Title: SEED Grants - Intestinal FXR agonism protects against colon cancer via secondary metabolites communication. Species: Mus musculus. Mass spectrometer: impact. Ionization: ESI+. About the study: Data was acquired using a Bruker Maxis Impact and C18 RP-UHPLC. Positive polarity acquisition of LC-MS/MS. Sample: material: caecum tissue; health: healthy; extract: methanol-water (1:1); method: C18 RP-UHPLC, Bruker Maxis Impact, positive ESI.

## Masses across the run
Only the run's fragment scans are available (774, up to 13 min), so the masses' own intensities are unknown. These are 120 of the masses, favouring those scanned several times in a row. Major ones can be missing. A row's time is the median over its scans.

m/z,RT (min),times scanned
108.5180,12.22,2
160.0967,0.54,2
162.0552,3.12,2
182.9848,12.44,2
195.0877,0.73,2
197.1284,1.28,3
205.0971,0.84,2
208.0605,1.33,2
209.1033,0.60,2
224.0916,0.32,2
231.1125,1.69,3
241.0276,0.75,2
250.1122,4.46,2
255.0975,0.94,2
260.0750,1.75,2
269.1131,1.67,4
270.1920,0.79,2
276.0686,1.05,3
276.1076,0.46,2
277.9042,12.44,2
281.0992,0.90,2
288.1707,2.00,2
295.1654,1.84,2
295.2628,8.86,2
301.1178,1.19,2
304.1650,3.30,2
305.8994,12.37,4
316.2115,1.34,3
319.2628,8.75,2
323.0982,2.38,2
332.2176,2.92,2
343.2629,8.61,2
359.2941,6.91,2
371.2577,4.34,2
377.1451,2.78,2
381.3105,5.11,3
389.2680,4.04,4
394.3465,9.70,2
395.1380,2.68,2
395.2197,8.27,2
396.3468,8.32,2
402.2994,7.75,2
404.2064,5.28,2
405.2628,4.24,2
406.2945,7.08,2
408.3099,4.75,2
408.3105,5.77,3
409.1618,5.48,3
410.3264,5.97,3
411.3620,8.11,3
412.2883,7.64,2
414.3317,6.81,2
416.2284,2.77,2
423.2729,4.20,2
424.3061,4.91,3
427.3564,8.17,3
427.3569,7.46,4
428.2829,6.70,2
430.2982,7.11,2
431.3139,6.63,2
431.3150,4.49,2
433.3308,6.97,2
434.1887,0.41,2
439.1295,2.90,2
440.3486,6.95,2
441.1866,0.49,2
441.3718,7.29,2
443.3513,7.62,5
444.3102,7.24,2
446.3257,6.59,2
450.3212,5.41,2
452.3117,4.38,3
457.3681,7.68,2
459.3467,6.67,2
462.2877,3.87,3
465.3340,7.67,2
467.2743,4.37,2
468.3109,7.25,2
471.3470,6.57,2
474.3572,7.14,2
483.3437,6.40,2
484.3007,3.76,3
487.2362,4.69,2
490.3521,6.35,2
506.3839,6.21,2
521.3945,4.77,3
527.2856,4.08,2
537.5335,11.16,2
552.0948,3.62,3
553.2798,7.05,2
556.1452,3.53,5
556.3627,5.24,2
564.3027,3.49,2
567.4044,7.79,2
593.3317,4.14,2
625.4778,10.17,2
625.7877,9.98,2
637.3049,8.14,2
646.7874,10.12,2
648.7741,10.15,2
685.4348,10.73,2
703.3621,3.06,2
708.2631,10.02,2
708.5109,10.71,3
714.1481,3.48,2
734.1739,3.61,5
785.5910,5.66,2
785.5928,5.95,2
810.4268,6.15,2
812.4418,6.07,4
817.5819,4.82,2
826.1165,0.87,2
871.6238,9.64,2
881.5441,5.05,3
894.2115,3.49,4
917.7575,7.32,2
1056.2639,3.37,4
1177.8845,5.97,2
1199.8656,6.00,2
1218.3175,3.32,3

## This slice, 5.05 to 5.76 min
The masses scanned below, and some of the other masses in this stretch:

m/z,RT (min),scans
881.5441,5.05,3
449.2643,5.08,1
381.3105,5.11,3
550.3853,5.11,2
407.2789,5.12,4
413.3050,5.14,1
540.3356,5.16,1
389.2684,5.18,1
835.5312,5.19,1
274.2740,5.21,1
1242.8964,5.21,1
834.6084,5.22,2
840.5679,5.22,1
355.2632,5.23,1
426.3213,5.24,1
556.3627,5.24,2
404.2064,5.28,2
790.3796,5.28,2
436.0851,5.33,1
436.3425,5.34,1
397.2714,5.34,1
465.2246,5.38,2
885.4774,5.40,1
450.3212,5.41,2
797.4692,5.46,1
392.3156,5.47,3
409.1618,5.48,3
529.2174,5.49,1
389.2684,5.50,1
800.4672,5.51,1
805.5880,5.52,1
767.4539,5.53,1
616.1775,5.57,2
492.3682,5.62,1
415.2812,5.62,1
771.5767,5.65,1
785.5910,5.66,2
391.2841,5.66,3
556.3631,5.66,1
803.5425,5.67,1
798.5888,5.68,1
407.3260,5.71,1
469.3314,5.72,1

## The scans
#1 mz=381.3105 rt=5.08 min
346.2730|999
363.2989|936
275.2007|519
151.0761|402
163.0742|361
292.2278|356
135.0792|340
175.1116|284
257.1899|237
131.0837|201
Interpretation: The ion is C22H41N2O3+. This scan alone may not settle the call.

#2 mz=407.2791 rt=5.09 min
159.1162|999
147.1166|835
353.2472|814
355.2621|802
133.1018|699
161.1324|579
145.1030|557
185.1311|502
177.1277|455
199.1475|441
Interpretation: The ion is C24H39O5+. Class: Steroids and steroid derivatives.
Fragment ions:
m/z 133.1018 C10H13+
m/z 147.1166 C11H15+
m/z 159.1162 C12H15+
m/z 161.1324 C12H17+
m/z 177.1277 C12H17O+
m/z 199.1475 C15H19+
m/z 353.2472 C24H33O2+ (loss of 3 H2O)

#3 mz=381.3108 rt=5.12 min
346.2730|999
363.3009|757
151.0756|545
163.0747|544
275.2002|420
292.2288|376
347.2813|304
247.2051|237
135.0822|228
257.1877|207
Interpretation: Ion formula probably C22H41N2O3+.
Fragment ions:
m/z 151.0756 C9H11O2+
m/z 163.0747 C10H11O2+
m/z 247.2051 C17H27O+
m/z 346.2730 C22H36NO2+ (loss of H2O + NH3)
m/z 347.2813 C22H37NO2+•
m/z 363.3009 C22H39N2O2+ (loss of H2O)

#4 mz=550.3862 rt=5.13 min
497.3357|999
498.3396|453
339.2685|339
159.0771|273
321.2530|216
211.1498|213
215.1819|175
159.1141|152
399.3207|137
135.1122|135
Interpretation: Ion formula probably C30H52N3O6+. Class: Steroids and steroid derivatives.
Fragment ions:
m/z 135.1122 C5H15N2O2+
m/z 159.0771 C6H11N2O3+
m/z 321.2530 C19H33N2O2+
m/z 339.2685 C24H35O+
m/z 399.3207 C22H43N2O4+
m/z 497.3357 C30H45N2O4+ (loss of 2 H2O + NH3)
Candidates for C30H51N3O6 [M+H]+, with the chance of each:
Citrulline-DCA, CC(CCC(=O)NC(CCCNC(N)=O)C(=O)O)C1CCC2C3CCC4CC(O)CCC4(C)C3CC(O)C12C: 0.09
Citrulline-UDCA, CC(CCC(=O)NC(CCCNC(N)=O)C(=O)O)C1CCC2C3C(O)CC4CC(O)CCC4(C)C3CCC12C: 0.05
other: 0.86

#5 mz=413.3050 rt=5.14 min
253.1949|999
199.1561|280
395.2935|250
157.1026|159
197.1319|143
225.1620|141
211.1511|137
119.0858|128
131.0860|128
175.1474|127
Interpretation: The ion is C27H41O3+.
Fragment ions:
m/z 119.0858 C9H11+
m/z 131.0860 C10H11+
m/z 175.1474 C13H19+
m/z 197.1319 C15H17+
m/z 253.1949 C19H25+
m/z 395.2935 C27H39O2+ (loss of H2O)
Candidates for C27H40O3 [M+H]+, with the chance of each:
Episceptrumgenin, C=C1CCC2(OC1)OC1CC3C4CC=C5CC(O)CCC5(C)C4CCC3(C)C1C2C: 0.10
C=C1CCC2(OC1)OC1CC3C4CC=C5CCCC(O)C5(C)C4CCC3(C)C1C2C: 0.05
other: 0.85

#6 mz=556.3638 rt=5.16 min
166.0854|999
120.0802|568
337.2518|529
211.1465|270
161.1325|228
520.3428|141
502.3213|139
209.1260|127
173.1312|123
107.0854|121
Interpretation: [M+H]+ of C33H49NO6; a weak lead is Phe-CA, CC(CCC(=O)NC(Cc1ccccc1)C(=O)O)C1CCC2C3C(O)CC4CC(O)CCC4(C)C3CC(O)C12C or something close to it.
Fragment ions:
m/z 107.0854 C8H11+
m/z 120.0802 C8H10N+
m/z 161.1325 C12H17+
m/z 166.0854 C9H12NO2+
m/z 337.2518 C24H33O+
m/z 520.3428 C33H46NO4+ (loss of 2 H2O)

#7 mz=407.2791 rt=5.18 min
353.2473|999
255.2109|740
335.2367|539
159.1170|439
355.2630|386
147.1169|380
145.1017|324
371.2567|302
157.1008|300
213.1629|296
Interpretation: C24H39O5+; most likely C24H38O5 as [M+H]+. No structure assigned.
Fragment ions:
m/z 145.1017 C11H13+
m/z 147.1169 C11H15+
m/z 157.1008 C12H13+
m/z 159.1170 C12H15+
m/z 213.1629 C16H21+
m/z 255.2109 C19H27+
m/z 335.2367 C24H31O+
m/z 353.2473 C24H33O2+ (loss of 3 H2O)

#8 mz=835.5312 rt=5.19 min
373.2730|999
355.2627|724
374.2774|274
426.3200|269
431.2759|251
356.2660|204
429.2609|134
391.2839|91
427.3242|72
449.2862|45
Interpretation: The ion is C48H76NaO10+. This scan alone may not settle the call.
Fragment ions:
m/z 355.2627 C24H35O2+
m/z 373.2730 C24H37O3+
m/z 391.2839 C24H39O4+
m/z 429.2609 C24H38NaO5+
m/z 431.2759 C24H40NaO5+
m/z 449.2862 C24H42NaO6+

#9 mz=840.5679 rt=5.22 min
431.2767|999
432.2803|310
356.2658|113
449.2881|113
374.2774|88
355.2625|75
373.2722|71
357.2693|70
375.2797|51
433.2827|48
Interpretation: The ion is C48H80NaO10+. What was isolated is the M+1 isotope of that ion.

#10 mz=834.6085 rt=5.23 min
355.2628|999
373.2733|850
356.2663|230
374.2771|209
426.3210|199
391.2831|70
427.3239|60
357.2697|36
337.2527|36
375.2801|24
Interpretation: The ion is C48H84NO10+. Class: Steroids and steroid derivatives.
Fragment ions:
m/z 355.2628 C24H35O2+
m/z 373.2733 C24H37O3+
m/z 391.2831 C24H39O4+
m/z 426.3210 C24H44NO5+

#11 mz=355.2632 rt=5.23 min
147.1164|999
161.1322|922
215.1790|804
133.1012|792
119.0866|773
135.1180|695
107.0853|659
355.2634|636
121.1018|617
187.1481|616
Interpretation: The ion is C24H35O2+. Class: Steroids and steroid derivatives.
Fragment ions:
m/z 107.0853 C8H11+
m/z 121.1018 C9H13+
m/z 133.1012 C10H13+
m/z 147.1164 C11H15+
m/z 161.1322 C12H17+
m/z 187.1481 C14H19+
m/z 215.1790 C16H23+
m/z 355.2634 C24H35O2+ precursor

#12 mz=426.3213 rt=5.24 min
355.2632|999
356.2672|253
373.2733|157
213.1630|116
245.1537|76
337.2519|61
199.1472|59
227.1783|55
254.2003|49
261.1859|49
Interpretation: [M+NH4]+ of C24H40O5: cholic acid, CC(CCC(=O)O)C1CCC2C3C(O)CC4CC(O)CCC4(C)C3CC(O)C12C, or an isomer much like it. Class: Steroids and steroid derivatives.
Fragment ions:
m/z 199.1472 C15H19+
m/z 213.1630 C16H21+
m/z 337.2519 C24H33O+
m/z 355.2632 C24H35O2+
m/z 373.2733 C24H37O3+ (loss of 2 H2O + NH3)
Candidates for C24H40O5 [M+NH4]+, with the chance of each:
cholic acid, CC(CCC(=O)O)C1CCC2C3C(O)CC4CC(O)CCC4(C)C3CC(O)C12C: 0.45
Muricholic acid, CC(CCC(=O)O)C1CCC2C3C(O)C(O)C4CC(O)CCC4(C)C3CCC12C: 0.10
CC(CCC(=O)O)C1C(O)CC2C3C(O)CC4CCCCC4(C)C3CC(O)C21C: 0.07
CC(CCC(=O)O)C1CC(O)C2C3CCC4CC(O)CCC4(C)C3C(O)CC12C: 0.05
1,3,12-Trihydroxycholan-24-oic acid, CC(CCC(=O)O)C1CCC2C3CCC4CC(O)CC(O)C4(C)C3CC(O)C12C: 0.04
other: 0.29

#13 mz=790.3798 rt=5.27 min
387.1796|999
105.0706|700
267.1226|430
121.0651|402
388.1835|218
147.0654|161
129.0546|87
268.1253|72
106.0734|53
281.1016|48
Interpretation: Ion formula probably C44H56NO12+. Another ion of the same compound would help confirm this.
Fragment ions:
m/z 105.0706 C8H9+
m/z 121.0651 C8H9O+
m/z 129.0546 C6H9O3+
m/z 147.0654 C6H11O4+
m/z 267.1226 C14H19O5+
m/z 281.1016 C14H17O6+
m/z 387.1796 C22H27O6+

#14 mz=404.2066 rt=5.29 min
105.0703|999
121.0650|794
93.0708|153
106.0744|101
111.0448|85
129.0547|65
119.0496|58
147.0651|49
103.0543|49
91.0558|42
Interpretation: C22H30NO6+; most likely C22H26O6 as [M+NH4]+. No structure assigned.
Fragment ions:
m/z 93.0708 C7H9+
m/z 103.0543 C8H7+
m/z 105.0703 C8H9+
m/z 111.0448 C6H7O2+
m/z 119.0496 C8H7O+
m/z 121.0650 C8H9O+
m/z 129.0547 C6H9O3+
m/z 147.0651 C6H11O4+
Candidates for C22H26O6 [M+NH4]+, with the chance of each:
Cc1ccc(C2OC3COC(c4ccc(C)cc4)OC3C(C(O)CO)O2)cc1: 0.47
Cc1ccc(C2OCC(C(O)C(O)C3COC(c4ccc(C)cc4)O3)O2)cc1: 0.09
Cc1ccccc1C1OC2COC(c3ccccc3C)OC2C(C(O)CO)O1: 0.04
Cc1ccc(C2OCC(C3OC(c4ccc(C)cc4)OC3C(O)CO)O2)cc1: 0.03
other: 0.37

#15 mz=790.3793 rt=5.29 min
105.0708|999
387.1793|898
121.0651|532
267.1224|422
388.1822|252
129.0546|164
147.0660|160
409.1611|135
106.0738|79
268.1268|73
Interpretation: Appears at about the same time as scan 14, and together they fit one molecule, C22H26O6, as [M+NH4]+ there and [2M+NH4]+ here. That would make the ion C44H56NO12+.
Fragment ions:
m/z 105.0708 C8H9+
m/z 121.0651 C8H9O+
m/z 129.0546 C6H9O3+
m/z 147.0660 C6H11O4+
m/z 267.1224 C14H19O5+
m/z 387.1793 C22H27O6+

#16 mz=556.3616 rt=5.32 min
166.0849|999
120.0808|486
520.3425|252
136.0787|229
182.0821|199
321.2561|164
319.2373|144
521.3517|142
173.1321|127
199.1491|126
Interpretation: The ion is C33H50NO6+.

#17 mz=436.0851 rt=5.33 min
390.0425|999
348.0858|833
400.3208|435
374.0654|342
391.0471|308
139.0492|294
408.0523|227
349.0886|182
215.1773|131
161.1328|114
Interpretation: C23H18NO6S+; most likely C23H17NO6S as [M+H]+. No structure assigned.
Fragment ions:
m/z 348.0858 C20H14NO5+ (loss of C3H4OS)
m/z 374.0654 C21H12NO6+ (loss of C2H6S)
m/z 390.0425 C21H12NO5S+ (loss of C2H6O)
m/z 408.0523 C21H14NO6S+ (loss of C2H4)
Candidates for C23H17NO6S [M+H]+, with the chance of each:
CCOC(=S)Nc1ccc2c(c1)C(=O)OC21c2ccc(O)cc2Oc2cc(O)ccc21 (in silico): 0.11
other: 0.89

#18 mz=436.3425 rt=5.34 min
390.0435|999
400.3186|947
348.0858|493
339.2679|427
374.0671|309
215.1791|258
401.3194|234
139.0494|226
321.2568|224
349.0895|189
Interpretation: Ion formula probably C26H46NO4+. This scan alone may not settle the call.

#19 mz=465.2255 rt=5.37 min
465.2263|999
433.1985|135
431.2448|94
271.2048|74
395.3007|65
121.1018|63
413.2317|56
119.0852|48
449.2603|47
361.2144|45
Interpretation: Ion formula probably C26H34NaO6+. This scan alone may not settle the call.

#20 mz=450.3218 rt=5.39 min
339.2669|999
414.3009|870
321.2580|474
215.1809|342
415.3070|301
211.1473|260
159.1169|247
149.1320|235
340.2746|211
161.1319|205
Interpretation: The ion is C26H44NO5+. Class: Steroids and steroid derivatives.
Fragment ions:
m/z 149.1320 C11H17+
m/z 159.1169 C12H15+
m/z 161.1319 C12H17+
m/z 211.1473 C16H19+
m/z 321.2580 C24H33+
m/z 414.3009 C26H40NO3+ (loss of 2 H2O)

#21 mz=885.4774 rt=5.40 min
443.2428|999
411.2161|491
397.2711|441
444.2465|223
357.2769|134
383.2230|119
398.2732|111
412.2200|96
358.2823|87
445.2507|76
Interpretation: The ion is C52H69O12+.
Fragment ions:
m/z 383.2230 C24H31O4+
m/z 411.2161 C25H31O5+
m/z 443.2428 C26H35O6+

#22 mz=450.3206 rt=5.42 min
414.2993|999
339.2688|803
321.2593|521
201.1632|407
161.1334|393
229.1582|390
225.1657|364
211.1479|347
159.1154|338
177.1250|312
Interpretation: [M+H]+ of C26H43NO5, probably Glycoursodeoxycholic acid, CC(CCC(=O)NCC(=O)O)C1CCC2C3C(O)CC4CC(O)CCC4(C)C3CCC12C.

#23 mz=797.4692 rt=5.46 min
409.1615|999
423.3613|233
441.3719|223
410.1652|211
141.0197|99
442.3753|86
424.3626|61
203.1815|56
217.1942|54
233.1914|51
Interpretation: The ion is C42H69O14+. This scan alone may not settle the call.

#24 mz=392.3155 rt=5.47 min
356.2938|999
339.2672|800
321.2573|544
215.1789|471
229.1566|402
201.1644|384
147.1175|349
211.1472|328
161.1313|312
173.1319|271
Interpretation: The ion is C24H42NO3+.
Fragment ions:
m/z 147.1175 C11H15+
m/z 173.1319 C13H17+
m/z 201.1644 C15H21+
m/z 211.1472 C16H19+
m/z 215.1789 C16H23+
m/z 321.2573 C24H33+
m/z 339.2672 C24H35O+ (loss of 2 H2O + NH3)
m/z 356.2938 C24H38NO+ (loss of 2 H2O)

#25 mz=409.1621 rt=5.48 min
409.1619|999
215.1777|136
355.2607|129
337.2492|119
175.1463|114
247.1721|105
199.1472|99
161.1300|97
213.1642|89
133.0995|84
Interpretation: Ion formula probably C22H26NaO6+.

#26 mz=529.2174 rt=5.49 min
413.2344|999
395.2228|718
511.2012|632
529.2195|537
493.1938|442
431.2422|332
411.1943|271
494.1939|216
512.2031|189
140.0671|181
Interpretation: Mass differences fit H3PO4 to 431.2422.

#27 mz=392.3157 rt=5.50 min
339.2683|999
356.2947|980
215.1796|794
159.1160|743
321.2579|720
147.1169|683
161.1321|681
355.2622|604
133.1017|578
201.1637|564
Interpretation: [M+H]+ of C24H41NO3; a weak lead is CC(CCC(N)=O)C1CCC2C3CCC4CC(O)CCC4(C)C3CC(O)C12C or something close to it. Class: Steroids and steroid derivatives. This scan alone may not settle the call.
Fragment ions:
m/z 133.1017 C10H13+
m/z 147.1169 C11H15+
m/z 159.1160 C12H15+
m/z 161.1321 C12H17+
m/z 201.1637 C15H21+
m/z 215.1796 C16H23+
m/z 321.2579 C24H33+
m/z 339.2683 C24H35O+ (loss of 2 H2O + NH3)
m/z 356.2947 C24H38NO+ (loss of 2 H2O)
Candidates for C24H41NO3 [M+H]+, with the chance of each:
CC(CCC(N)=O)C1CCC2C3CCC4CC(O)CCC4(C)C3CC(O)C12C: 0.31
CC(CCC(N)=O)C1CCC2C3C(O)CC4CC(O)CCC4(C)C3CCC12C: 0.09
other: 0.60

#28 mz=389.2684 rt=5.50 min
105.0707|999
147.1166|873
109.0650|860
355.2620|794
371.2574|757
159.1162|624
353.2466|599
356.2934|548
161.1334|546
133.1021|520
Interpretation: The ion is C24H37O4+. Class: Steroids and steroid derivatives.
Fragment ions:
m/z 105.0707 C8H9+
m/z 109.0650 C7H9O+
m/z 133.1021 C10H13+
m/z 147.1166 C11H15+
m/z 159.1162 C12H15+
m/z 161.1334 C12H17+
m/z 353.2466 C24H33O2+ (loss of 2 H2O)
m/z 371.2574 C24H35O3+ (loss of H2O)

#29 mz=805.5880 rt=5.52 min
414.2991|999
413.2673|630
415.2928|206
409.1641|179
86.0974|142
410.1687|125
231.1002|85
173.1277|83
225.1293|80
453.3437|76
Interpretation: Not annotated.

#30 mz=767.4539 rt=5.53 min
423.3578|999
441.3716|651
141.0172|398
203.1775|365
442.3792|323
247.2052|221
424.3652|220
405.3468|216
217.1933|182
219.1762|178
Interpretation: Ion formula probably C41H67O13+. Another ion of the same compound would help confirm this.

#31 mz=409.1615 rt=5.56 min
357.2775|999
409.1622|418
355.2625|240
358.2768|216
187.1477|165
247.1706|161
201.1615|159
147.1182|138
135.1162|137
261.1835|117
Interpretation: Ion formula probably C22H26NaO6+. This scan alone may not settle the call. Some main peaks are unassigned, so the spectrum may be mixed.

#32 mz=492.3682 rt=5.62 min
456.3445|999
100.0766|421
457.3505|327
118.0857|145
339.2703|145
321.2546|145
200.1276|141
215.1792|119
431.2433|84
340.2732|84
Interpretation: The ion is C29H50NO5+. This scan alone may not settle the call.

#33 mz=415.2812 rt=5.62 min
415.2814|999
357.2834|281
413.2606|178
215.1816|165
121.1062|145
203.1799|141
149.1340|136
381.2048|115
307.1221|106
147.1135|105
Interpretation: The ion is C24H40NaO4+.

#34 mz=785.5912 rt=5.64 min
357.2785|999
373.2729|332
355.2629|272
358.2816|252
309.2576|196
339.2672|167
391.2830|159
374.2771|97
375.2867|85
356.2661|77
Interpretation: The ion is C48H81O8+. Class: Steroids and steroid derivatives.
Fragment ions:
m/z 309.2576 C23H33+
m/z 339.2672 C24H35O+
m/z 355.2629 C24H35O2+
m/z 357.2785 C24H37O2+
m/z 373.2729 C24H37O3+
m/z 391.2830 C24H39O4+

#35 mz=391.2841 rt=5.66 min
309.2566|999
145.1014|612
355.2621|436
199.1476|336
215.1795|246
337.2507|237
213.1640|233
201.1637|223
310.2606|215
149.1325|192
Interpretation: [M+H]+, C24H38O4, CC(CCC(=O)O)C1CCC2C3CCC4CC(O)CCC4(C)C3CC(=O)C12C, 12-Ketolithocholic acid [level 2]. Class: Lipids and lipid-like molecules > Steroids and steroid derivatives.
Fragment ions:
m/z 145.1014 C11H13+
m/z 149.1325 C11H17+
m/z 199.1476 C15H19+
m/z 201.1637 C15H21+
m/z 213.1640 C16H21+
m/z 215.1795 C16H23+
m/z 309.2566 C23H33+
m/z 355.2621 C24H35O2+ (loss of 2 H2O)

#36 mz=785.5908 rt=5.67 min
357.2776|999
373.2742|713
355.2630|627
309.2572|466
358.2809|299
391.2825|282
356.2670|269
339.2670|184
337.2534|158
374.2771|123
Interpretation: Ion formula probably C48H81O8+.
Fragment ions:
m/z 309.2572 C23H33+
m/z 337.2534 C24H33O+
m/z 355.2630 C24H35O2+
m/z 357.2776 C24H37O2+
m/z 373.2742 C24H37O3+

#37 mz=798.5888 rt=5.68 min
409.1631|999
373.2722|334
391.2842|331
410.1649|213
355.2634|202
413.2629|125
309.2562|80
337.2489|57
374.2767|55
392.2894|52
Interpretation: Elutes with scan 35, and the two masses fit one molecule, C24H38O4, as [M+H]+ there and [2M+NH4]+ here. That would make the ion C48H80NO8+.

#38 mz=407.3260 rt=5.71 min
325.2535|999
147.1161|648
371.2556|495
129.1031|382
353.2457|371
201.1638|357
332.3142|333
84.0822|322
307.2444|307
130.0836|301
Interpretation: The ion is C24H43N2O3+. This scan alone may not settle the call.

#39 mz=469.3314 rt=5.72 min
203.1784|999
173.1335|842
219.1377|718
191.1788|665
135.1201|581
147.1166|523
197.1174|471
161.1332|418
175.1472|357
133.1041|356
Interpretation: The ion is C30H45O4+.
Fragment ions:
m/z 147.1166 C11H15+
m/z 161.1332 C12H17+
m/z 173.1335 C13H17+
m/z 175.1472 C13H19+
m/z 191.1788 C14H23+
m/z 197.1174 C11H17O3+
m/z 219.1377 C14H19O2+

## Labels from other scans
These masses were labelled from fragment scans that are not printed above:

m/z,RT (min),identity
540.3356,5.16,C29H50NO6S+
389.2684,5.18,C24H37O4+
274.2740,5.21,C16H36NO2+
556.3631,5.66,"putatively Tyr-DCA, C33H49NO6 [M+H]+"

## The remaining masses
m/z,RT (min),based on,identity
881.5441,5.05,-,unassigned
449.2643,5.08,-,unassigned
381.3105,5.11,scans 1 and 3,probably C22H41N2O3+
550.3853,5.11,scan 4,tentatively C30H52N3O6+
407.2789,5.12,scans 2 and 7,probably C24H38O5 [M+H]+
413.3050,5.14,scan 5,C27H41O3+
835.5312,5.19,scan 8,probably C48H76NaO10+
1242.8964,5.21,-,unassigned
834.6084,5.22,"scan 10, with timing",probably [2M+NH4]+ of the molecule that gives 426.3213 (cholic acid or an isomer)
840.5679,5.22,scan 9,perhaps an isotope peak of C48H80NaO10+
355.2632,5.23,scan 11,C24H35O2+
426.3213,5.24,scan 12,"cholic acid or an isomer, C24H40O5 [M+NH4]+"
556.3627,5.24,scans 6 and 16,"tentatively Phe-CA or an isomer, C33H49NO6 [M+H]+"
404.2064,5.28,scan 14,probably C22H26O6 [M+NH4]+
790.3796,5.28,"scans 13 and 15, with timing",probably [2M+NH4]+ of the molecule that gives 404.2064 (C22H26O6)
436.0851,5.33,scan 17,probably C23H17NO6S [M+H]+
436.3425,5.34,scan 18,tentatively C26H46NO4+
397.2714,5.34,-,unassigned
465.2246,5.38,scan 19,tentatively C26H34NaO6+
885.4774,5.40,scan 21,C52H69O12+
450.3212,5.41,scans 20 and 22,"likely Glycoursodeoxycholic acid, C26H43NO5 [M+H]+"
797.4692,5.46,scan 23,probably C42H69O14+
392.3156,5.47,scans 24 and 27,"tentatively CC(CCC(N)=O)C1CCC2C3CCC4CC(O)CCC4(C)C3CC(O)C12C or an isomer, C24H41NO3 [M+H]+"
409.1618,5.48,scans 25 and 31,tentatively C22H26NaO6+
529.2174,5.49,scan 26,unassigned
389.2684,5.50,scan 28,C24H37O4+
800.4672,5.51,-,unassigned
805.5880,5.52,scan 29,unassigned
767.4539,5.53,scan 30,tentatively C41H67O13+
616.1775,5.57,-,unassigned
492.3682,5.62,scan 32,probably C29H50NO5+
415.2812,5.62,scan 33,probably C24H40NaO4+
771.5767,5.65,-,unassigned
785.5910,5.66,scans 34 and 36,C48H81O8+
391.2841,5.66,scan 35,"putatively 12-Ketolithocholic acid, C24H38O4 [M+H]+"
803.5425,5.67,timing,probably [2M+Na]+ of the molecule that gives 391.2841 (putatively 12-Ketolithocholic acid)
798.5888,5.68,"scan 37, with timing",probably [2M+NH4]+ of the molecule that gives 391.2841 (putatively 12-Ketolithocholic acid)
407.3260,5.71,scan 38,probably C24H43N2O3+
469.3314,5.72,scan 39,C30H45O4+

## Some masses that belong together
- At 5.24 min, 2 masses probably come from one molecule, cholic acid or an isomer (C24H40O5): 426.3213 [M+NH4]+ and 834.6084 [2M+NH4]+.
- At 5.28 min, 2 masses probably come from one molecule, C22H26O6: 404.2064 [M+NH4]+ and 790.3796 [2M+NH4]+.
- At 5.66 min, 3 masses probably come from one molecule, putatively 12-Ketolithocholic acid (C24H38O4): 391.2841 [M+H]+, 803.5425 [2M+Na]+ and 798.5888 [2M+NH4]+.